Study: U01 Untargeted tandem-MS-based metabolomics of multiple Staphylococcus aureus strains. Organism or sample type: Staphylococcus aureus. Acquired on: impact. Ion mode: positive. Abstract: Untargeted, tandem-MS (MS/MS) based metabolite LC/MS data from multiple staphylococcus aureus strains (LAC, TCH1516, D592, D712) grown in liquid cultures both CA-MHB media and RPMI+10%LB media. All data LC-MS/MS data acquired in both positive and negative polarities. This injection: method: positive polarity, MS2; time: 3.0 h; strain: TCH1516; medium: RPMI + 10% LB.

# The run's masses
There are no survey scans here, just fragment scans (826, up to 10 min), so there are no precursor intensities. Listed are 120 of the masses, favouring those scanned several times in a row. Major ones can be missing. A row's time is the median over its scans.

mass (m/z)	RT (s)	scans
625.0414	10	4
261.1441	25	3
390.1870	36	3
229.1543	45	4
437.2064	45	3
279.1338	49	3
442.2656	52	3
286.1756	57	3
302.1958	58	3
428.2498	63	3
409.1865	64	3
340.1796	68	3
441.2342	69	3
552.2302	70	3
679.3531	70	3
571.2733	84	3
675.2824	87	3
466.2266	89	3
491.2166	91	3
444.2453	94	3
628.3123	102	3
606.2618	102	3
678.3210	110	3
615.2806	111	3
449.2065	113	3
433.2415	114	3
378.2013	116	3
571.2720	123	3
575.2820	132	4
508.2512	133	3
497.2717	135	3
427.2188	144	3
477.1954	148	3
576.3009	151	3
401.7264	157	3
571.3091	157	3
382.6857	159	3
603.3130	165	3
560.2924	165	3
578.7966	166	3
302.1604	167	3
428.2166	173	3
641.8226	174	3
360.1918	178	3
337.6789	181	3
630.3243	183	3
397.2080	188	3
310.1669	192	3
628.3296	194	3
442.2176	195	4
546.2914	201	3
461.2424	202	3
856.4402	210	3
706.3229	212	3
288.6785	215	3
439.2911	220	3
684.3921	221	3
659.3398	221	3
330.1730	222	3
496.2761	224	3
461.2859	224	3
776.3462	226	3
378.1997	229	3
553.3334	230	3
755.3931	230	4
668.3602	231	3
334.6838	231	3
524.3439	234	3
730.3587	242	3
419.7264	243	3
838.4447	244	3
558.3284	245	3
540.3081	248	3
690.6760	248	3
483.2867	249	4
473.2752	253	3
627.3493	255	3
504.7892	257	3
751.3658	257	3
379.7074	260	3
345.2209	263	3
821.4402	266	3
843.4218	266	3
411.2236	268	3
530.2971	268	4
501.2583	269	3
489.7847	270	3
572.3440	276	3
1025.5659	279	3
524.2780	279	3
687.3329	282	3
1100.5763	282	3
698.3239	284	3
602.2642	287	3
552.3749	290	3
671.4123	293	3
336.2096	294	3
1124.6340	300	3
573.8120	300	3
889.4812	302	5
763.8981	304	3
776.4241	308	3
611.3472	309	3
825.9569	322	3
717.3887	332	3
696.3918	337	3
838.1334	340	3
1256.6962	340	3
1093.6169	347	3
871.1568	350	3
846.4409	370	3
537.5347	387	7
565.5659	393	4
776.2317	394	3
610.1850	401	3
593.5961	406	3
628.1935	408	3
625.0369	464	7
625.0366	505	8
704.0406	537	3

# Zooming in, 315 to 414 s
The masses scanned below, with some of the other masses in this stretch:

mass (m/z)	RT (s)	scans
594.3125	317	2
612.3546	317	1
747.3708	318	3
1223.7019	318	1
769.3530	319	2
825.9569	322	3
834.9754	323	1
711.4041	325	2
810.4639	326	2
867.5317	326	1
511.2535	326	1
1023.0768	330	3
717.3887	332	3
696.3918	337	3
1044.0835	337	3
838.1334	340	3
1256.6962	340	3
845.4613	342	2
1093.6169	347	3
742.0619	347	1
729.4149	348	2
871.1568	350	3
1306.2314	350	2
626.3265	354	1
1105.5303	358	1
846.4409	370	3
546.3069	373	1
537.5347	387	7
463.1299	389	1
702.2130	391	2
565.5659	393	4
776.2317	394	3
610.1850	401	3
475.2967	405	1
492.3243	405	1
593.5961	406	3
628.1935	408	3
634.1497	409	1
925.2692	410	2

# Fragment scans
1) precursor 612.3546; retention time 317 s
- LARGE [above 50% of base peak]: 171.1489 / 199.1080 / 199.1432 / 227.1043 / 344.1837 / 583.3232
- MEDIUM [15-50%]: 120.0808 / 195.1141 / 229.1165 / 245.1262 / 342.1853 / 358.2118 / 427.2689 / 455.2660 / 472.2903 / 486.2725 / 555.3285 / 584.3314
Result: By mass alone: 120.0808 C8H10N+. Possible markers: 120.0808 (phenylalanine immonium). Formula: undetermined. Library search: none.

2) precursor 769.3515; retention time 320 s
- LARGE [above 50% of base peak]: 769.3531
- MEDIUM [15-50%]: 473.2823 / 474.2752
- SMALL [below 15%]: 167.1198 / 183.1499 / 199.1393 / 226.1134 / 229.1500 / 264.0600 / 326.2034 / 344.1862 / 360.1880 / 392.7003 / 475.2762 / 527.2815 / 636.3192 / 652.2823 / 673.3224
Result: C39H50N6NaO9+; most likely C39H50N6O9 as [M+Na]+. No structure assigned. Class: Polypeptides. This ion alone may not settle the call.
Assigned peaks:
- 183.1499 C10H19N2O+
- 229.1500 C9H22N2NaO3+
- 769.3531 C39H50N6NaO9+ precursor

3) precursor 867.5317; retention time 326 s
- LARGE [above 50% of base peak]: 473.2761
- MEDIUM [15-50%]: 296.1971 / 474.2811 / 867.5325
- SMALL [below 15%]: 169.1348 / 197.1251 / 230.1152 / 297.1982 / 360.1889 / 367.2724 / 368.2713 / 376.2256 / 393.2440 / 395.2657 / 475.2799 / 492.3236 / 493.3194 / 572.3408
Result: C45H71N8O9+; most likely C45H70N8O9 as [M+H]+. No structure assigned.

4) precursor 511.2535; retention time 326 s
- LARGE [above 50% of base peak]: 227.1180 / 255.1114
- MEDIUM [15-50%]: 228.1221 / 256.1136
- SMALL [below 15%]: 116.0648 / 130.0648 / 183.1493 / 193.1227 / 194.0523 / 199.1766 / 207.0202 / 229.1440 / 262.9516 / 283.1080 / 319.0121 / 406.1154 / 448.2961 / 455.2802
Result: C27H35N4O6+; most likely C27H34N4O6 as [M+H]+. No structure assigned. A better scan would help confirm this.
Assigned peaks:
- 130.0648 C9H8N+
- 183.1493 C10H19N2O+
- 193.1227 C12H17O2+
- 227.1180 C14H15N2O+
- 255.1114 C15H15N2O2+
- 283.1080 C16H15N2O3+

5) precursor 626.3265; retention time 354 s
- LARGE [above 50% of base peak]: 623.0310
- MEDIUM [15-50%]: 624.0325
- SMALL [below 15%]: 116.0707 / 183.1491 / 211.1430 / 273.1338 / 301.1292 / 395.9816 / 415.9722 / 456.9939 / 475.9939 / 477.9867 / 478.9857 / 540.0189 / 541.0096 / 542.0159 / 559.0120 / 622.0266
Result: Best ion formula, uncertain: C31H44N7O7+. A better scan would help confirm this. Much of the strong signal is not assigned to this ion.

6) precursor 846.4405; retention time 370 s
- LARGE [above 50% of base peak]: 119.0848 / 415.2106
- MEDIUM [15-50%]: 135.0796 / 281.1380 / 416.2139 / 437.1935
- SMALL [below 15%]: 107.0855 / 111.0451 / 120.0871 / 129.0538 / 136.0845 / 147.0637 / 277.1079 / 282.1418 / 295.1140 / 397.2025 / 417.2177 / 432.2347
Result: Best ion formula, uncertain: C48H64NO12+. This ion alone may not settle the call.
Assigned peaks:
- 119.0848 C9H11+
- 129.0538 C6H9O3+
- 135.0796 C9H11O+
- 147.0637 C6H11O4+
- 281.1380 C15H21O5+
- 415.2106 C24H31O6+
- 437.1935 C26H29O6+

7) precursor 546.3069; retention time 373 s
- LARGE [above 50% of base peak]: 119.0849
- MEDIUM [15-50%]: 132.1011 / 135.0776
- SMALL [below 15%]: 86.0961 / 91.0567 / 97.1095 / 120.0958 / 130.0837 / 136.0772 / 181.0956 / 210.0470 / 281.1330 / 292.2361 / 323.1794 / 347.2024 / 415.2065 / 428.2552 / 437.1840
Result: By mass alone: 119.0849 C9H11+, 86.0961 C5H12N+. Formula: undetermined. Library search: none.

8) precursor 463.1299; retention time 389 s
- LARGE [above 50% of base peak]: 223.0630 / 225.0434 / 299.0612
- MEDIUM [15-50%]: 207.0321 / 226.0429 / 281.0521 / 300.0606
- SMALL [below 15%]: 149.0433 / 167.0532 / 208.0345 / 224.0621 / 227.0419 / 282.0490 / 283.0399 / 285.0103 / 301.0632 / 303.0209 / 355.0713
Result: Formula: undetermined. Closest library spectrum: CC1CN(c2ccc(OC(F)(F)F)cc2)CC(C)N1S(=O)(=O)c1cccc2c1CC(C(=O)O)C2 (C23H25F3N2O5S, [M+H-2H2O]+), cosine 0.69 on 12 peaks; too weak to name it.

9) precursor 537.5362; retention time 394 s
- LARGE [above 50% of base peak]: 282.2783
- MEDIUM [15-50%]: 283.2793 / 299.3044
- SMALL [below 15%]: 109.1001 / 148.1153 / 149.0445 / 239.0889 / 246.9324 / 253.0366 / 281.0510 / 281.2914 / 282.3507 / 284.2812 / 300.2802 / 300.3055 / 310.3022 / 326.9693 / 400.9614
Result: C34H69N2O2+; most likely C34H68N2O2 as [M+H]+. No structure assigned. A better scan would help confirm this.
Ranked candidates for C34H68N2O2 [M+H]+:
- N-[2-(hexadecanoylamino)ethyl]hexadecanamide, CCCCCCCCCCCCCCCC(=O)NCCNC(=O)CCCCCCCCCCCCCCC, p=0.45
- other, p=0.55
Assigned peaks:
- 281.2914 C18H37N2+
- 282.2783 C18H36NO+
- 299.3044 C18H39N2O+

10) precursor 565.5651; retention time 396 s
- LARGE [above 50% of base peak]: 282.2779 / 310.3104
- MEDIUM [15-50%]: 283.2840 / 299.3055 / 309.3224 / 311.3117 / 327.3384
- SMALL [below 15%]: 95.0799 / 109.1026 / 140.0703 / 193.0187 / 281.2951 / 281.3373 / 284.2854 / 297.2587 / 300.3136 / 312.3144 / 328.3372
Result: [M+H]+ of C36H72N2O2; probably N-[2-(hexadecanoylamino)ethyl]octadecanamide, CCCCCCCCCCCCCCCCCC(=O)NCCNC(=O)CCCCCCCCCCCCCCC or a near isomer. Class: Fatty Acyls.
Assigned peaks:
- 281.2951 C18H37N2+
- 282.2779 C18H36NO+
- 299.3055 C18H39N2O+
- 309.3224 C20H41N2+
- 310.3104 C20H40NO+

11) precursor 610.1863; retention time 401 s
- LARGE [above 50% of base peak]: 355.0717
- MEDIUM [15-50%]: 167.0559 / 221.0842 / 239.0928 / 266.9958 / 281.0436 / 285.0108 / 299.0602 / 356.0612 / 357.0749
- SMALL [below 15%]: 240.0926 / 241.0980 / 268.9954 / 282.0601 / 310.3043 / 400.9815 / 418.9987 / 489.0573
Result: Reads as siloxane background ion. A better scan would help confirm this.

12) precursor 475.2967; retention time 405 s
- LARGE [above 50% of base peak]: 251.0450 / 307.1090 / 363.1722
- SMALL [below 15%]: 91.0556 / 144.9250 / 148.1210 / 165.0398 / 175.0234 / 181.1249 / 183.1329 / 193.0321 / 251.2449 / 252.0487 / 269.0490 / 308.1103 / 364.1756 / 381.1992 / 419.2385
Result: C28H44O4P+; most likely C28H43O4P as [M+H]+. No structure assigned. Class: Organic phosphoric acids and derivatives.
Assigned peaks:
- 251.0450 C12H12O4P+
- 307.1090 C16H20O4P+ (loss of C12H24)
- 363.1722 C20H28O4P+ (loss of C8H16)

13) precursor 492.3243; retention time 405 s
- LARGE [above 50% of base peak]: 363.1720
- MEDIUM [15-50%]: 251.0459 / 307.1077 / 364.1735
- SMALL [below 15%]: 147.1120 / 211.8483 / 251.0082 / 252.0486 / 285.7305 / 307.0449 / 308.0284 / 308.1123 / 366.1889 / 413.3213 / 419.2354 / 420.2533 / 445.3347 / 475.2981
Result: Elutes with scan 12, and together they fit one molecule, C28H43O4P, as [M+H]+ there and [M+NH4]+ here. Tentatively bis(2,4-ditert-butylphenyl) hydrogen phosphate, CC(C)(C)c1ccc(OP(=O)(O)Oc2ccc(C(C)(C)C)cc2C(C)(C)C)c(C(C)(C)C)c1 (C28H43O4P, [M+NH4]+). Class: Organic phosphoric acids and derivatives.
Ranked candidates for C28H43O4P [M+NH4]+:
- bis(2,4-ditert-butylphenyl) hydrogen phosphate, CC(C)(C)c1ccc(OP(=O)(O)Oc2ccc(C(C)(C)C)cc2C(C)(C)C)c(C(C)(C)C)c1, p=0.62
- bis(2,6-ditert-butylphenyl) hydrogen phosphate, CC(C)(C)c1cccc(C(C)(C)C)c1OP(=O)(O)Oc1c(C(C)(C)C)cccc1C(C)(C)C, p=0.04
- bis(3,5-ditert-butylphenyl) hydrogen phosphate, CC(C)(C)c1cc(OP(=O)(O)Oc2cc(C(C)(C)C)cc(C(C)(C)C)c2)cc(C(C)(C)C)c1, p=0.03
- other, p=0.31
Assigned peaks:
- 307.1077 C16H20O4P+ (loss of C12H27N)
- 363.1720 C20H28O4P+ (loss of C8H19N)
- 419.2354 C24H36O4P+ (loss of C4H11N)

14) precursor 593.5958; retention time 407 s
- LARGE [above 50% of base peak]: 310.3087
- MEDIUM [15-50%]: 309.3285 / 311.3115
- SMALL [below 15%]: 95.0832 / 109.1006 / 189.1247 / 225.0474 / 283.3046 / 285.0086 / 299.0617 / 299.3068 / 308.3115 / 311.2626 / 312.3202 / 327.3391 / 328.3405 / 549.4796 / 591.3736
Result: C38H77N2O2+; most likely C38H76N2O2 as [M+H]+. No structure assigned. A better scan would help confirm this.
Ranked candidates for C38H76N2O2 [M+H]+:
- CCCCCCCCCCCCCCCCCC(=O)NCCNC(=O)CCCCCCCCCCCCCCCCC, p=0.35
- CC(C)CCCCCCCCCCCCCCC(=O)NCCNC(=O)CCCCCCCCCCCCCCC(C)C, p=0.04
- other, p=0.61
Assigned peaks:
- 109.1006 C8H13+
- 299.3068 C18H39N2O+
- 310.3087 C20H40NO+

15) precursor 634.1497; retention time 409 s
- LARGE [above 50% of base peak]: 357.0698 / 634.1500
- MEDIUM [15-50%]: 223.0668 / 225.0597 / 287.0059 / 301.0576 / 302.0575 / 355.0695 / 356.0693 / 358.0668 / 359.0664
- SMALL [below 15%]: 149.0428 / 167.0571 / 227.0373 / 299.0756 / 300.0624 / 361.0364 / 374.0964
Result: Best ion formula, uncertain: C39H24NO8+.
Assigned peaks:
- 300.0624 C19H10NO3+
- 634.1500 C39H24NO8+ precursor

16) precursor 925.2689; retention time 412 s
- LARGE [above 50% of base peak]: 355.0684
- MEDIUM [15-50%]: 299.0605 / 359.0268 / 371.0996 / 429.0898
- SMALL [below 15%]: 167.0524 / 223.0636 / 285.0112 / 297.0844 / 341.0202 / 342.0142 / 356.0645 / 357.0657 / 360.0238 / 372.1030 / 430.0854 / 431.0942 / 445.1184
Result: Reads as siloxane background ion.

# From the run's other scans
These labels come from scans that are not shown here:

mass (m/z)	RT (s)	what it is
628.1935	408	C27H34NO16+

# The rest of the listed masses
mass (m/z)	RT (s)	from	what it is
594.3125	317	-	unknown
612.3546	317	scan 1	unknown
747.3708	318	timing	probably [M+H]+ of the molecule that gives 769.3530 (C39H50N6O9)
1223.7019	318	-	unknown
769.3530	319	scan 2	probably C39H50N6O9 [M+Na]+
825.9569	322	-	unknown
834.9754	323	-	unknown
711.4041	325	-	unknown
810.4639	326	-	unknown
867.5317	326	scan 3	probably C45H70N8O9 [M+H]+
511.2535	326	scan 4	probably C27H34N4O6 [M+H]+
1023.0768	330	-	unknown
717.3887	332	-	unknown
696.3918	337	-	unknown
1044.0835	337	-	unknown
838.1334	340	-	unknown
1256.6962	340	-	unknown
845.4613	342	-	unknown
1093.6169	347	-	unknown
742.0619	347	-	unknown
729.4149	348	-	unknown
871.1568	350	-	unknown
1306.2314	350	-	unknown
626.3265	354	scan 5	tentatively C31H44N7O7+ (the spectrum may be mixed)
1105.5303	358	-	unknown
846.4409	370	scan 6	tentatively C48H64NO12+
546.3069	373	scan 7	unknown
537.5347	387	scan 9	probably C34H68N2O2 [M+H]+
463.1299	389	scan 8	unknown
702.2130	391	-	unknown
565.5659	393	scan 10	likely N-[2-(hexadecanoylamino)ethyl]octadecanamide or an isomer, C36H72N2O2 [M+H]+, usually a lab contaminant
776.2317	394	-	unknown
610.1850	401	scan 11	probably a siloxane background ion
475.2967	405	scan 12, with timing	probably [M+H]+ of the molecule that gives 492.3243 (C28H43O4P), usually a lab contaminant
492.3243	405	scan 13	tentatively bis(2,4-ditert-butylphenyl) hydrogen phosphate, C28H43O4P [M+NH4]+, usually a lab contaminant
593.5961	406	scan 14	probably C38H76N2O2 [M+H]+
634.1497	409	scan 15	tentatively C39H24NO8+
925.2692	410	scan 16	probably a siloxane background ion

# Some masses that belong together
- At 319 s, 2 masses probably come from one molecule, C39H50N6O9: 769.3530 [M+Na]+ and 747.3708 [M+H]+.
- At 405 s, 2 masses probably come from one molecule, tentatively bis(2,4-ditert-butylphenyl) hydrogen phosphate (C28H43O4P), usually a lab contaminant: 492.3243 [M+NH4]+ and 475.2967 [M+H]+.